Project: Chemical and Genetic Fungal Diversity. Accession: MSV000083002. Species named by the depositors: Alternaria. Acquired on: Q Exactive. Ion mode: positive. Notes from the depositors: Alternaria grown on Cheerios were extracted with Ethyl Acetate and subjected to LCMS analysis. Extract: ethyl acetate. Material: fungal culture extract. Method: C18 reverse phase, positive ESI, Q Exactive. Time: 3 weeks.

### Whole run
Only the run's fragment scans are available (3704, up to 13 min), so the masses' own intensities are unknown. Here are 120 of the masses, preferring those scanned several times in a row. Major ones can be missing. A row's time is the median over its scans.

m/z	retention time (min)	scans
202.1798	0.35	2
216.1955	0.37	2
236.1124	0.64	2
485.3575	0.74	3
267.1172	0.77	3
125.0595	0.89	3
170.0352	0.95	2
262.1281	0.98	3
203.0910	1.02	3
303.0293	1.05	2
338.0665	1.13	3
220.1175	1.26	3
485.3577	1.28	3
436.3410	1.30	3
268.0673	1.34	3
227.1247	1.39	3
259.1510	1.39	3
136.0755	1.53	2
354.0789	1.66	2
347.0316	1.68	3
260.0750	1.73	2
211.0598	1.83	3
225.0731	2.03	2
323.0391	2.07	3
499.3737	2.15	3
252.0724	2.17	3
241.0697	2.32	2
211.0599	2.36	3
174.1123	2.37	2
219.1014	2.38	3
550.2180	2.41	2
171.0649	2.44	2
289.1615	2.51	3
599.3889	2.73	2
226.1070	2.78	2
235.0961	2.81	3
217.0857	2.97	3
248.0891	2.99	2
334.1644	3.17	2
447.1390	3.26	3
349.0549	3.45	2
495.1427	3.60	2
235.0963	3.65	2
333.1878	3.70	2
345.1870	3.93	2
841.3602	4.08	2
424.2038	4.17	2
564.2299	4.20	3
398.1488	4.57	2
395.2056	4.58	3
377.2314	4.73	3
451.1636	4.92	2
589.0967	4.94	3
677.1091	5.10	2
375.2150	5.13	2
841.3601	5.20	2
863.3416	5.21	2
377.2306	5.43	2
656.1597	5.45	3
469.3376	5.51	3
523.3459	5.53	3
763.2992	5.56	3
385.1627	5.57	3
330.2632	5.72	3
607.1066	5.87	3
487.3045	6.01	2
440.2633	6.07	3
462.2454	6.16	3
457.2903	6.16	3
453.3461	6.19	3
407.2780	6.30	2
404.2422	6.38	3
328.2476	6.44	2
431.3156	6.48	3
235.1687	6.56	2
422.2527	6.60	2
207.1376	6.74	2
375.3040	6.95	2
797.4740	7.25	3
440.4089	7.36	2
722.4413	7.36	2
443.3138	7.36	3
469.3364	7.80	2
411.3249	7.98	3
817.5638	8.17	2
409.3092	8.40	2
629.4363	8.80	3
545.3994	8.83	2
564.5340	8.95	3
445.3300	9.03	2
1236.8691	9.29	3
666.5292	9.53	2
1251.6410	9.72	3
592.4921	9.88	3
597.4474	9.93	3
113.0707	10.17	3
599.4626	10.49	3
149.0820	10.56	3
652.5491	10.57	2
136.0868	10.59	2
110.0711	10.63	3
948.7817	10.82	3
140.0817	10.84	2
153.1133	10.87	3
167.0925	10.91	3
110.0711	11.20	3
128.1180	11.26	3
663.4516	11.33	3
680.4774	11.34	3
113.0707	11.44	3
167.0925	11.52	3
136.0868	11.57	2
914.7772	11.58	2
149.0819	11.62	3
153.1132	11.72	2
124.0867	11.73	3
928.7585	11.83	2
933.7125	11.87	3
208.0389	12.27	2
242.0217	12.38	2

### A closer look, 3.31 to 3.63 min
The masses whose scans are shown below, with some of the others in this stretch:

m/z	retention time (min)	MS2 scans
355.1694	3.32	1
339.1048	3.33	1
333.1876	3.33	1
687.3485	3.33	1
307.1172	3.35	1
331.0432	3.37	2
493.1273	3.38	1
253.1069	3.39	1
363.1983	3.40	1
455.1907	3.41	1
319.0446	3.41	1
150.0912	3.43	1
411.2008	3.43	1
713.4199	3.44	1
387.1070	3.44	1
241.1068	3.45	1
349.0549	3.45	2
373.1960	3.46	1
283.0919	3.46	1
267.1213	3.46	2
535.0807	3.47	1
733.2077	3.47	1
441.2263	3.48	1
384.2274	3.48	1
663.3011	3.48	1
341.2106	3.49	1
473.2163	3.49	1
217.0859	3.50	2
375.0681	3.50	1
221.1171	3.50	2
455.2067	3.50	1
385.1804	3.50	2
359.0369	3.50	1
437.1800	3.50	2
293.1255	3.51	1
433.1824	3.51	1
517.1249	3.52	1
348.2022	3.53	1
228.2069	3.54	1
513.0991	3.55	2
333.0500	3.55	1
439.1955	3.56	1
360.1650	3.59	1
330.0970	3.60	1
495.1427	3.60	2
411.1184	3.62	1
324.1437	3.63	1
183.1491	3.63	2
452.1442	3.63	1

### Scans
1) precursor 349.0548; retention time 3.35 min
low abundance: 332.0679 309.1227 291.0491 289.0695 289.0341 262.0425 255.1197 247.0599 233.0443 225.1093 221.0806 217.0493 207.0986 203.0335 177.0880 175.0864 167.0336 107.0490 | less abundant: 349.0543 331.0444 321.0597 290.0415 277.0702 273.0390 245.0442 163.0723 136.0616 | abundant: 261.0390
Likely formula C16H12O9 ([M+H]+, ion C16H13O9+).
Assigned peaks:
107.0490 = C7H7O+
167.0336 = C8H7O4+
203.0335 = C11H7O4+
245.0442 = C13H9O5+
247.0599 = C13H11O5+
261.0390 = C13H9O6+
273.0390 = C14H9O6+
277.0702 = C14H13O6+
289.0341 = C14H9O7+
290.0415 = C14H10O7+•
291.0491 = C14H11O7+
321.0597 = C15H13O8+
331.0444 = C16H11O8+
349.0543 = C16H13O9+ precursor

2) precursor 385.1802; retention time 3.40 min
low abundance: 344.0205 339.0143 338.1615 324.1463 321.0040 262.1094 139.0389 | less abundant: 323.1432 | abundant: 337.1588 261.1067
Ion formula probably C13H26N6NaO6+.
Assigned peaks:
261.1067 = C8H15N5O5+•
323.1432 = C11H20N6NaO4+
337.1588 = C12H22N6NaO4+
Ranked candidates for C13H26N6O6 [M+Na]+:
COCN(COC)c1nc(N(CO)CO)nc(N(COC)COC)n1, p=0.32
COCN(CO)c1nc(N(CO)COC)nc(N(COC)COC)n1, p=0.12
not listed, p=0.56

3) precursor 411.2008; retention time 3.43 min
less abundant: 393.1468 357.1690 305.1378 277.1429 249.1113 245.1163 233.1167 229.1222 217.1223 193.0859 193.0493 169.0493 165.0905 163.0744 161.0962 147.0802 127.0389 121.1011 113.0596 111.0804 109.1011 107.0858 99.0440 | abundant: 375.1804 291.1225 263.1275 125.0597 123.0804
Ion formula C21H31O8+; adduct and structure open.
Assigned peaks:
99.0440 = C5H7O2+
107.0858 = C8H11+
109.1011 = C8H13+
111.0804 = C7H11O+
113.0596 = C6H9O2+
121.1011 = C9H13+
123.0804 = C8H11O+
125.0597 = C7H9O2+
127.0389 = C6H7O3+
147.0802 = C10H11O+
161.0962 = C11H13O+
163.0744 = C10H11O2+
165.0905 = C10H13O2+
169.0493 = C8H9O4+
193.0493 = C10H9O4+
193.0859 = C11H13O3+
217.1223 = C14H17O2+
229.1222 = C15H17O2+
233.1167 = C14H17O3+
245.1163 = C15H17O3+
249.1113 = C14H17O4+
263.1275 = C15H19O4+
277.1429 = C16H21O4+
291.1225 = C16H19O5+
305.1378 = C17H21O5+
357.1690 = C21H25O5+
375.1804 = C21H27O6+

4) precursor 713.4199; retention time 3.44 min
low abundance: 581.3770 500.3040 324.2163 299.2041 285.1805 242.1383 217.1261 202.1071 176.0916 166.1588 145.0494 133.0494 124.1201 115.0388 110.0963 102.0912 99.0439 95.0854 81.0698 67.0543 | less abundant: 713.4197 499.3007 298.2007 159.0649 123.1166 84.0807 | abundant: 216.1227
Ion formula probably C36H61N2O12+.
Assigned peaks:
81.0698 = C6H9+
84.0807 = C5H10N+
102.0912 = C5H12NO+
115.0388 = C5H7O3+
123.1166 = C9H15+
159.0649 = C7H11O4+
166.1588 = C11H20N+
202.1071 = C9H16NO4+
216.1227 = C10H18NO4+
242.1383 = C12H20NO4+
285.1805 = C14H25N2O4+
298.2007 = C16H28NO4+
499.3007 = C25H43N2O8+
713.4197 = C36H61N2O12+ precursor

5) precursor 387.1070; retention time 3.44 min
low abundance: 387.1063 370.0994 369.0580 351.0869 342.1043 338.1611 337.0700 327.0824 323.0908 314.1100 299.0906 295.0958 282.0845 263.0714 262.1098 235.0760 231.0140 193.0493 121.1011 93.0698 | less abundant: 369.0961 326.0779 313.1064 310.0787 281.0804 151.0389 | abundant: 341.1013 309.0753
Likely formula C20H18O8 ([M+H]+, ion C20H19O8+).
Assigned peaks:
121.1011 = C9H13+
151.0389 = C8H7O3+
231.0140 = C8H7O8+
281.0804 = C17H13O4+
295.0958 = C18H15O4+
309.0753 = C18H13O5+
313.1064 = C18H17O5+
323.0908 = C19H15O5+
326.0779 = C18H14O6+•
337.0700 = C19H13O6+
341.1013 = C19H17O6+
369.0961 = C20H17O7+
387.1063 = C20H19O8+ precursor

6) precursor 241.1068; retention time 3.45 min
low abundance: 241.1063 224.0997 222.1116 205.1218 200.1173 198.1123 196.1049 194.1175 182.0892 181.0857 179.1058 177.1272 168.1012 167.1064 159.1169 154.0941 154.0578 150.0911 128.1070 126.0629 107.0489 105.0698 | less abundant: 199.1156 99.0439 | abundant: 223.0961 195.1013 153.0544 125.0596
Likely formula C12H16O5 ([M+H]+, ion C12H17O5+).
Assigned peaks:
99.0439 = C5H7O2+
125.0596 = C7H9O2+
153.0544 = C8H9O3+
195.1013 = C11H15O3+
223.0961 = C12H15O4+
241.1063 = C12H17O5+ precursor

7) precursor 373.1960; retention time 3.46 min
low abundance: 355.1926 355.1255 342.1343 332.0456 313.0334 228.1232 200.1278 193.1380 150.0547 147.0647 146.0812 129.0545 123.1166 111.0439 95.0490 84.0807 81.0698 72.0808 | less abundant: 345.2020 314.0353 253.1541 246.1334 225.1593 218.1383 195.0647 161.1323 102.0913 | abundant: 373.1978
Ion formula probably C17H29N2O7+.
Assigned peaks:
72.0808 = C4H10N+
81.0698 = C6H9+
84.0807 = C5H10N+
95.0490 = C6H7O+
102.0913 = C5H12NO+
111.0439 = C6H7O2+
123.1166 = C9H15+
129.0545 = C6H9O3+
146.0812 = C6H12NO3+
147.0647 = C6H11O4+
150.0547 = C8H8NO2+
161.1323 = C12H17+
195.0647 = C10H11O4+
200.1278 = C10H18NO3+
218.1383 = C10H20NO4+
225.1593 = C12H21N2O2+
228.1232 = C11H18NO4+
246.1334 = C11H20NO5+
253.1541 = C13H21N2O3+
345.2020 = C16H29N2O6+
373.1978 = C17H29N2O7+ precursor

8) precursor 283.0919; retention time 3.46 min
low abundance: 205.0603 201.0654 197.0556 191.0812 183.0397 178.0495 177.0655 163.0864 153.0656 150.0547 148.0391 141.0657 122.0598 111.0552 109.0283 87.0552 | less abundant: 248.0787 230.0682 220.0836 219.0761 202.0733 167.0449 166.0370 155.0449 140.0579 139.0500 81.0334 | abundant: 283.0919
Ion formula probably C12H15N2O6+.
Assigned peaks:
81.0334 = C5H5O+
87.0552 = C3H7N2O+
109.0283 = C6H5O2+
111.0552 = C5H7N2O+
122.0598 = C7H8NO+
139.0500 = C6H7N2O2+
140.0579 = C6H8N2O2+•
141.0657 = C6H9N2O2+
148.0391 = C8H6NO2+
150.0547 = C8H8NO2+
153.0656 = C7H9N2O2+
155.0449 = C6H7N2O3+
163.0864 = C9H11N2O+
166.0370 = C7H6N2O3+•
167.0449 = C7H7N2O3+
177.0655 = C9H9N2O2+
178.0495 = C9H8NO3+
183.0397 = C7H7N2O4+
191.0812 = C10H11N2O2+
197.0556 = C8H9N2O4+
201.0654 = C11H9N2O2+
202.0733 = C11H10N2O2+•
205.0603 = C10H9N2O3+
219.0761 = C11H11N2O3+
220.0836 = C11H12N2O3+•
230.0682 = C12H10N2O3+•
248.0787 = C12H12N2O4+•
283.0919 = C12H15N2O6+ precursor

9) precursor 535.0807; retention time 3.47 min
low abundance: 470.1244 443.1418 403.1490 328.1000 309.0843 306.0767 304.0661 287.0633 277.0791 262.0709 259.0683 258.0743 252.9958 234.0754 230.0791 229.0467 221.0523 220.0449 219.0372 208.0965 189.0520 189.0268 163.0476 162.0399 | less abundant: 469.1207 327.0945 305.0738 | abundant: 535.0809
Likely formula C21H24N2O9S2 ([M+Na]+, ion C21H24N2NaO9S2+).
Assigned peaks:
163.0476 = C6H8N2NaO2+
189.0268 = C7H6N2NaO3+
208.0965 = C11H14NO3+
219.0372 = C8H8N2NaO4+
221.0523 = C8H10N2NaO4+
234.0754 = C12H12NO4+
259.0683 = C11H12N2NaO4+
309.0843 = C15H14N2NaO4+
403.1490 = C20H23N2O7+
443.1418 = C20H24N2NaO8+
469.1207 = C21H22N2NaO9+
535.0809 = C21H24N2NaO9S2+ precursor

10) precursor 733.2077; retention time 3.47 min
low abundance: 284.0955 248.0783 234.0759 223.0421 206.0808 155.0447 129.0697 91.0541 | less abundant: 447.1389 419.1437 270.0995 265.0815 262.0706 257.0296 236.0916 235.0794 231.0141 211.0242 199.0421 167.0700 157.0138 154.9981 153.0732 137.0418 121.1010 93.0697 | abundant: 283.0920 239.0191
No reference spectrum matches. No confident formula. Low-mass fragments fit 155.0447 C6H7N2O3+, 129.0697 C10H9+, 121.1010 C9H13+, 93.0697 C7H9+, 91.0541 C7H7+.

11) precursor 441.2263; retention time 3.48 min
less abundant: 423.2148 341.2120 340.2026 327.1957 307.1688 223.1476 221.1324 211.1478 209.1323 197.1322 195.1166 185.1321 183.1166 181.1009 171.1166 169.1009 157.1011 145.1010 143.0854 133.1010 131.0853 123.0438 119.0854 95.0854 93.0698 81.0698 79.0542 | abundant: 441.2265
Ion formula probably C26H33O6+.
Assigned peaks:
79.0542 = C6H7+
81.0698 = C6H9+
93.0698 = C7H9+
95.0854 = C7H11+
119.0854 = C9H11+
123.0438 = C7H7O2+
131.0853 = C10H11+
133.1010 = C10H13+
143.0854 = C11H11+
145.1010 = C11H13+
157.1011 = C12H13+
169.1009 = C13H13+
171.1166 = C13H15+
181.1009 = C14H13+
183.1166 = C14H15+
185.1321 = C14H17+
195.1166 = C15H15+
197.1322 = C15H17+
209.1323 = C16H17+
211.1478 = C16H19+
221.1324 = C17H17+
223.1476 = C17H19+
307.1688 = C21H23O2+
327.1957 = C21H27O3+
340.2026 = C22H28O3+•
423.2148 = C26H31O5+
441.2265 = C26H33O6+ precursor

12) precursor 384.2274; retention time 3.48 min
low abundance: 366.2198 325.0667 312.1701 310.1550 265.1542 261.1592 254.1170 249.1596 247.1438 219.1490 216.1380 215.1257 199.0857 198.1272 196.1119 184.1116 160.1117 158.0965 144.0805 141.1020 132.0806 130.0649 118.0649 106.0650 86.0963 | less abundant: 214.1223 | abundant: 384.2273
Likely formula C22H29N3O3 ([M+H]+, ion C22H30N3O3+).
Assigned peaks:
106.0650 = C7H8N+
130.0649 = C9H8N+
144.0805 = C10H10N+
196.1119 = C14H14N+
214.1223 = C14H16NO+
216.1380 = C14H18NO+
219.1490 = C13H19N2O+
261.1592 = C15H21N2O2+
312.1701 = C18H22N3O2+
384.2273 = C22H30N3O3+ precursor
Ranked candidates for C22H29N3O3 [M+H]+:
CC(C)CC1NC(=O)C(Cc2cn(CC3OC3(C)C)c3ccccc23)NC1=O (in silico), p=0.13
not listed, p=0.87

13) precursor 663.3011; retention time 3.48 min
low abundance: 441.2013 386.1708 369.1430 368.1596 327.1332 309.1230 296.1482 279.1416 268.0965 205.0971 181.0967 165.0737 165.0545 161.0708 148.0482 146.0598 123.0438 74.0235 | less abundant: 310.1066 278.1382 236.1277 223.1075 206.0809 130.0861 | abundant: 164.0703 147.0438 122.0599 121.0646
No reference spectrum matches. Tentative formulas, best first: C35H43N4O9+ 0.13. Low-mass fragments fit 130.0861 C6H12NO2+, 122.0599 C7H8NO+, 121.0646 C8H9O+.

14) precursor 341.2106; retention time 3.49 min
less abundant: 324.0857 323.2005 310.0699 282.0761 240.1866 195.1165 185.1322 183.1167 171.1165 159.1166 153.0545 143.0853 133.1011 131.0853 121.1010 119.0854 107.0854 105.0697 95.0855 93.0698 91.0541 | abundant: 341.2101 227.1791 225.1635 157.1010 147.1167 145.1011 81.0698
Ion formula C22H29O3+; adduct and structure open.
Assigned peaks:
81.0698 = C6H9+
91.0541 = C7H7+
93.0698 = C7H9+
95.0855 = C7H11+
105.0697 = C8H9+
107.0854 = C8H11+
119.0854 = C9H11+
121.1010 = C9H13+
131.0853 = C10H11+
133.1011 = C10H13+
143.0853 = C11H11+
145.1011 = C11H13+
147.1167 = C11H15+
153.0545 = C8H9O3+
157.1010 = C12H13+
159.1166 = C12H15+
171.1165 = C13H15+
183.1167 = C14H15+
185.1322 = C14H17+
195.1165 = C15H15+
225.1635 = C17H21+
227.1791 = C17H23+
240.1866 = C18H24+•
323.2005 = C22H27O2+
341.2101 = C22H29O3+ precursor

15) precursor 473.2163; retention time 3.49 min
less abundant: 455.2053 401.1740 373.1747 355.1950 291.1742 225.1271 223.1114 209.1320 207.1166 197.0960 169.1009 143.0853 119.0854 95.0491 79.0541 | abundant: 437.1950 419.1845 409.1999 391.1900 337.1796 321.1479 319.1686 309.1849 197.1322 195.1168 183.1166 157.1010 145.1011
Ion formula probably C26H33O8+.
Assigned peaks:
79.0541 = C6H7+
95.0491 = C6H7O+
119.0854 = C9H11+
143.0853 = C11H11+
145.1011 = C11H13+
157.1010 = C12H13+
169.1009 = C13H13+
183.1166 = C14H15+
195.1168 = C15H15+
197.0960 = C14H13O+
197.1322 = C15H17+
207.1166 = C16H15+
209.1320 = C16H17+
223.1114 = C16H15O+
225.1271 = C16H17O+
291.1742 = C21H23O+
309.1849 = C21H25O2+
319.1686 = C22H23O2+
321.1479 = C21H21O3+
337.1796 = C22H25O3+
391.1900 = C25H27O4+
401.1740 = C26H25O4+
409.1999 = C25H29O5+
419.1845 = C26H27O5+
437.1950 = C26H29O6+
455.2053 = C26H31O7+

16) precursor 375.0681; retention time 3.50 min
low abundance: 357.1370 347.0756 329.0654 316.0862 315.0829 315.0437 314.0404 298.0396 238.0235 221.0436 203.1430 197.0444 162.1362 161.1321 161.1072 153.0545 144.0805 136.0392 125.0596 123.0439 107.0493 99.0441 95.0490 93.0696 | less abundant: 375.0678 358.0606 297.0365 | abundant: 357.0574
Ion formula probably C16H16NaO9+.
Assigned peaks:
95.0490 = C6H7O+
297.0365 = C14H10NaO6+
357.0574 = C16H14NaO8+
375.0678 = C16H16NaO9+ precursor

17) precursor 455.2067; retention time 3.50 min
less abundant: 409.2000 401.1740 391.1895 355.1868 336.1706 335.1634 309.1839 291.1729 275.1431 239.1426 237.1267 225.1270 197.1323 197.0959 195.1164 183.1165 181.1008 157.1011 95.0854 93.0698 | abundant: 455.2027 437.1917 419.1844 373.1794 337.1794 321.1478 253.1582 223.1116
Ion formula probably C26H31O7+. This ion alone may not settle the call.
Assigned peaks:
93.0698 = C7H9+
95.0854 = C7H11+
157.1011 = C12H13+
181.1008 = C14H13+
183.1165 = C14H15+
195.1164 = C15H15+
197.0959 = C14H13O+
197.1323 = C15H17+
223.1116 = C16H15O+
225.1270 = C16H17O+
237.1267 = C17H17O+
239.1426 = C17H19O+
253.1582 = C18H21O+
275.1431 = C20H19O+
291.1729 = C21H23O+
309.1839 = C21H25O2+
321.1478 = C21H21O3+
335.1634 = C22H23O3+
336.1706 = C22H24O3+•
337.1794 = C22H25O3+
373.1794 = C25H25O3+
391.1895 = C25H27O4+
401.1740 = C26H25O4+
409.2000 = C25H29O5+
419.1844 = C26H27O5+
455.2027 = C26H31O7+ precursor

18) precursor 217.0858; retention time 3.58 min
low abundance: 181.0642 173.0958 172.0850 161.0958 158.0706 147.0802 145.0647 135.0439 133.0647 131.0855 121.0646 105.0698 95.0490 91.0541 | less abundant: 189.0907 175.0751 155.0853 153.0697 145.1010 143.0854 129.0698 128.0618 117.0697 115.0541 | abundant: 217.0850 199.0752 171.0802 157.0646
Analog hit: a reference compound | C=C1C(=O)OC2C1CCC(C)C(CCC(=O)O)C2(C)O | [M+H-2H2O]+ | delta -30.0470 | -C2H6. Ion formula C13H13O3+. Treat the relationship as a lead only.
Assigned peaks:
91.0541 = C7H7+
95.0490 = C6H7O+
105.0698 = C8H9+
115.0541 = C9H7+
117.0697 = C9H9+
128.0618 = C10H8+•
129.0698 = C10H9+
131.0855 = C10H11+
143.0854 = C11H11+
145.0647 = C10H9O+
145.1010 = C11H13+
147.0802 = C10H11O+
153.0697 = C12H9+
155.0853 = C12H11+
157.0646 = C11H9O+
171.0802 = C12H11O+
173.0958 = C12H13O+
181.0642 = C13H9O+
189.0907 = C12H13O2+
199.0752 = C13H11O2+
217.0850 = C13H13O3+ precursor

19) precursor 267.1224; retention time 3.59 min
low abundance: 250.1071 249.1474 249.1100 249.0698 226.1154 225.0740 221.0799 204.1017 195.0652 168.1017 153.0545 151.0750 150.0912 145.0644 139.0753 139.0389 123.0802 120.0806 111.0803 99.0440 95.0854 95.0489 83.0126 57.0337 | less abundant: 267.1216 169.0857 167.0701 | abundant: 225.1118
Likely formula C14H18O5 ([M+H]+, ion C14H19O5+).
Assigned peaks:
57.0337 = C3H5O+
139.0753 = C8H11O2+
167.0701 = C9H11O3+
169.0857 = C9H13O3+
195.0652 = C10H11O4+
225.1118 = C12H17O4+
267.1216 = C14H19O5+ precursor
Ranked candidates for C14H18O5 [M+H]+:
CC(=O)C(C)C(=O)C(C)c1oc(=O)c(C)c(O)c1C (in silico), p=0.11
not listed, p=0.89

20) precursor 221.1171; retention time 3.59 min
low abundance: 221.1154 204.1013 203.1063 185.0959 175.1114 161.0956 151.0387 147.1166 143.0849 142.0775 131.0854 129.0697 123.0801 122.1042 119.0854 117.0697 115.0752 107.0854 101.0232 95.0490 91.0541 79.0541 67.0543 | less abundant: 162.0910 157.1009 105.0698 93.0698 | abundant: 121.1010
Ion formula C13H17O3+; adduct and structure open.
Assigned peaks:
79.0541 = C6H7+
91.0541 = C7H7+
93.0698 = C7H9+
95.0490 = C6H7O+
101.0232 = C4H5O3+
105.0698 = C8H9+
107.0854 = C8H11+
117.0697 = C9H9+
119.0854 = C9H11+
121.1010 = C9H13+
129.0697 = C10H9+
131.0854 = C10H11+
157.1009 = C12H13+
175.1114 = C12H15O+
203.1063 = C13H15O2+
221.1154 = C13H17O3+ precursor

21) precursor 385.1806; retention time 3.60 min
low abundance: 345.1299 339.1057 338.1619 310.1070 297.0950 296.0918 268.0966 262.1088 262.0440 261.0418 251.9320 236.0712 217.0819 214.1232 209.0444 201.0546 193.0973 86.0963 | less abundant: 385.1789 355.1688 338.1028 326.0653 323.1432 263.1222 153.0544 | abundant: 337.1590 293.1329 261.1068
Likely formula C13H26N6O6 ([M+Na]+, ion C13H26N6NaO6+). A better scan would help confirm this.
Assigned peaks:
86.0963 = C5H12N+
153.0544 = C8H9O3+
193.0973 = C10H13N2O2+
217.0819 = C8H13N2O5+
261.1068 = C10H17N2O6+
263.1222 = C9H16N6NaO2+
293.1329 = C10H18N6NaO3+
323.1432 = C11H20N6NaO4+
337.1590 = C12H22N6NaO4+
355.1688 = C12H24N6NaO5+
385.1789 = C13H26N6NaO6+ precursor
Ranked candidates for C13H26N6O6 [M+Na]+:
COCN(CO)c1nc(N(CO)COC)nc(N(COC)COC)n1, p=0.38
COCN(COC)c1nc(N(CO)CO)nc(N(COC)COC)n1, p=0.07
not listed, p=0.55

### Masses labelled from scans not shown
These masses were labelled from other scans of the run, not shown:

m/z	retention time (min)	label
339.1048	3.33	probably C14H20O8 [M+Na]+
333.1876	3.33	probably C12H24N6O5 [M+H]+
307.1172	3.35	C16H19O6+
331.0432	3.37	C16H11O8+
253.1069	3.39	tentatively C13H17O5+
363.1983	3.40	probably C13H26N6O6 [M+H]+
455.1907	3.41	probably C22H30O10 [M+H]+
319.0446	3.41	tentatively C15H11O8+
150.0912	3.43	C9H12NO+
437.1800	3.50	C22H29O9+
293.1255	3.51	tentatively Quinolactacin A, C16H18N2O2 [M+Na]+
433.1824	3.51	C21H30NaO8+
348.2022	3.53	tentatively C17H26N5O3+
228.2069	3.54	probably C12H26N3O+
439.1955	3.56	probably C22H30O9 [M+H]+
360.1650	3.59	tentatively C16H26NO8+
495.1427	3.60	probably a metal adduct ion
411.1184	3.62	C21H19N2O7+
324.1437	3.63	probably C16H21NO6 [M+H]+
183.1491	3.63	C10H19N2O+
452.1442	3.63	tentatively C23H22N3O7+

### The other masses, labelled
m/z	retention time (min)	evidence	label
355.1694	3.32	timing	probably [M+Na]+ of the molecule that gives 333.1876 (C12H24N6O5)
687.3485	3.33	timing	probably [2M+Na]+ of the molecule that gives 333.1876 (C12H24N6O5)
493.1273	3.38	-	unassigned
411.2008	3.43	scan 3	C21H31O8+
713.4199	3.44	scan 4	tentatively C36H61N2O12+
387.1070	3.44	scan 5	probably C20H18O8 [M+H]+
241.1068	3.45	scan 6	probably C12H16O5 [M+H]+
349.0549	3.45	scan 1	probably C16H12O9 [M+H]+
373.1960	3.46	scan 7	tentatively C17H29N2O7+
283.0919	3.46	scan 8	tentatively C12H15N2O6+
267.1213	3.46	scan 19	probably C14H18O5 [M+H]+
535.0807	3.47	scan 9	probably C21H24N2O9S2 [M+Na]+
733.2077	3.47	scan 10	unassigned
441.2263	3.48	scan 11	tentatively C26H33O6+
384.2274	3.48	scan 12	probably C22H29N3O3 [M+H]+
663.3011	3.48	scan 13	unassigned
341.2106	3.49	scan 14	C22H29O3+
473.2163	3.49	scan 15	tentatively C26H33O8+
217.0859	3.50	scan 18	C13H13O3+
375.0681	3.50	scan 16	tentatively C16H16NaO9+
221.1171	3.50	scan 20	C13H17O3+
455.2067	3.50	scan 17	tentatively C26H31O7+
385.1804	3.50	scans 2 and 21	probably C13H26N6O6 [M+Na]+
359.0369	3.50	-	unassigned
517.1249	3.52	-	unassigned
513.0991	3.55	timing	probably [M+H]+ of the molecule that gives 535.0807 (C21H24N2O9S2)
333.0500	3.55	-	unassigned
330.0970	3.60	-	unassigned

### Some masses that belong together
- At 3.33 min, 3 masses probably come from one molecule, C12H24N6O5: 333.1876 [M+H]+, 355.1694 [M+Na]+ and 687.3485 [2M+Na]+.
- At 3.47 min, 2 masses probably come from one molecule, C21H24N2O9S2: 535.0807 [M+Na]+ and 513.0991 [M+H]+.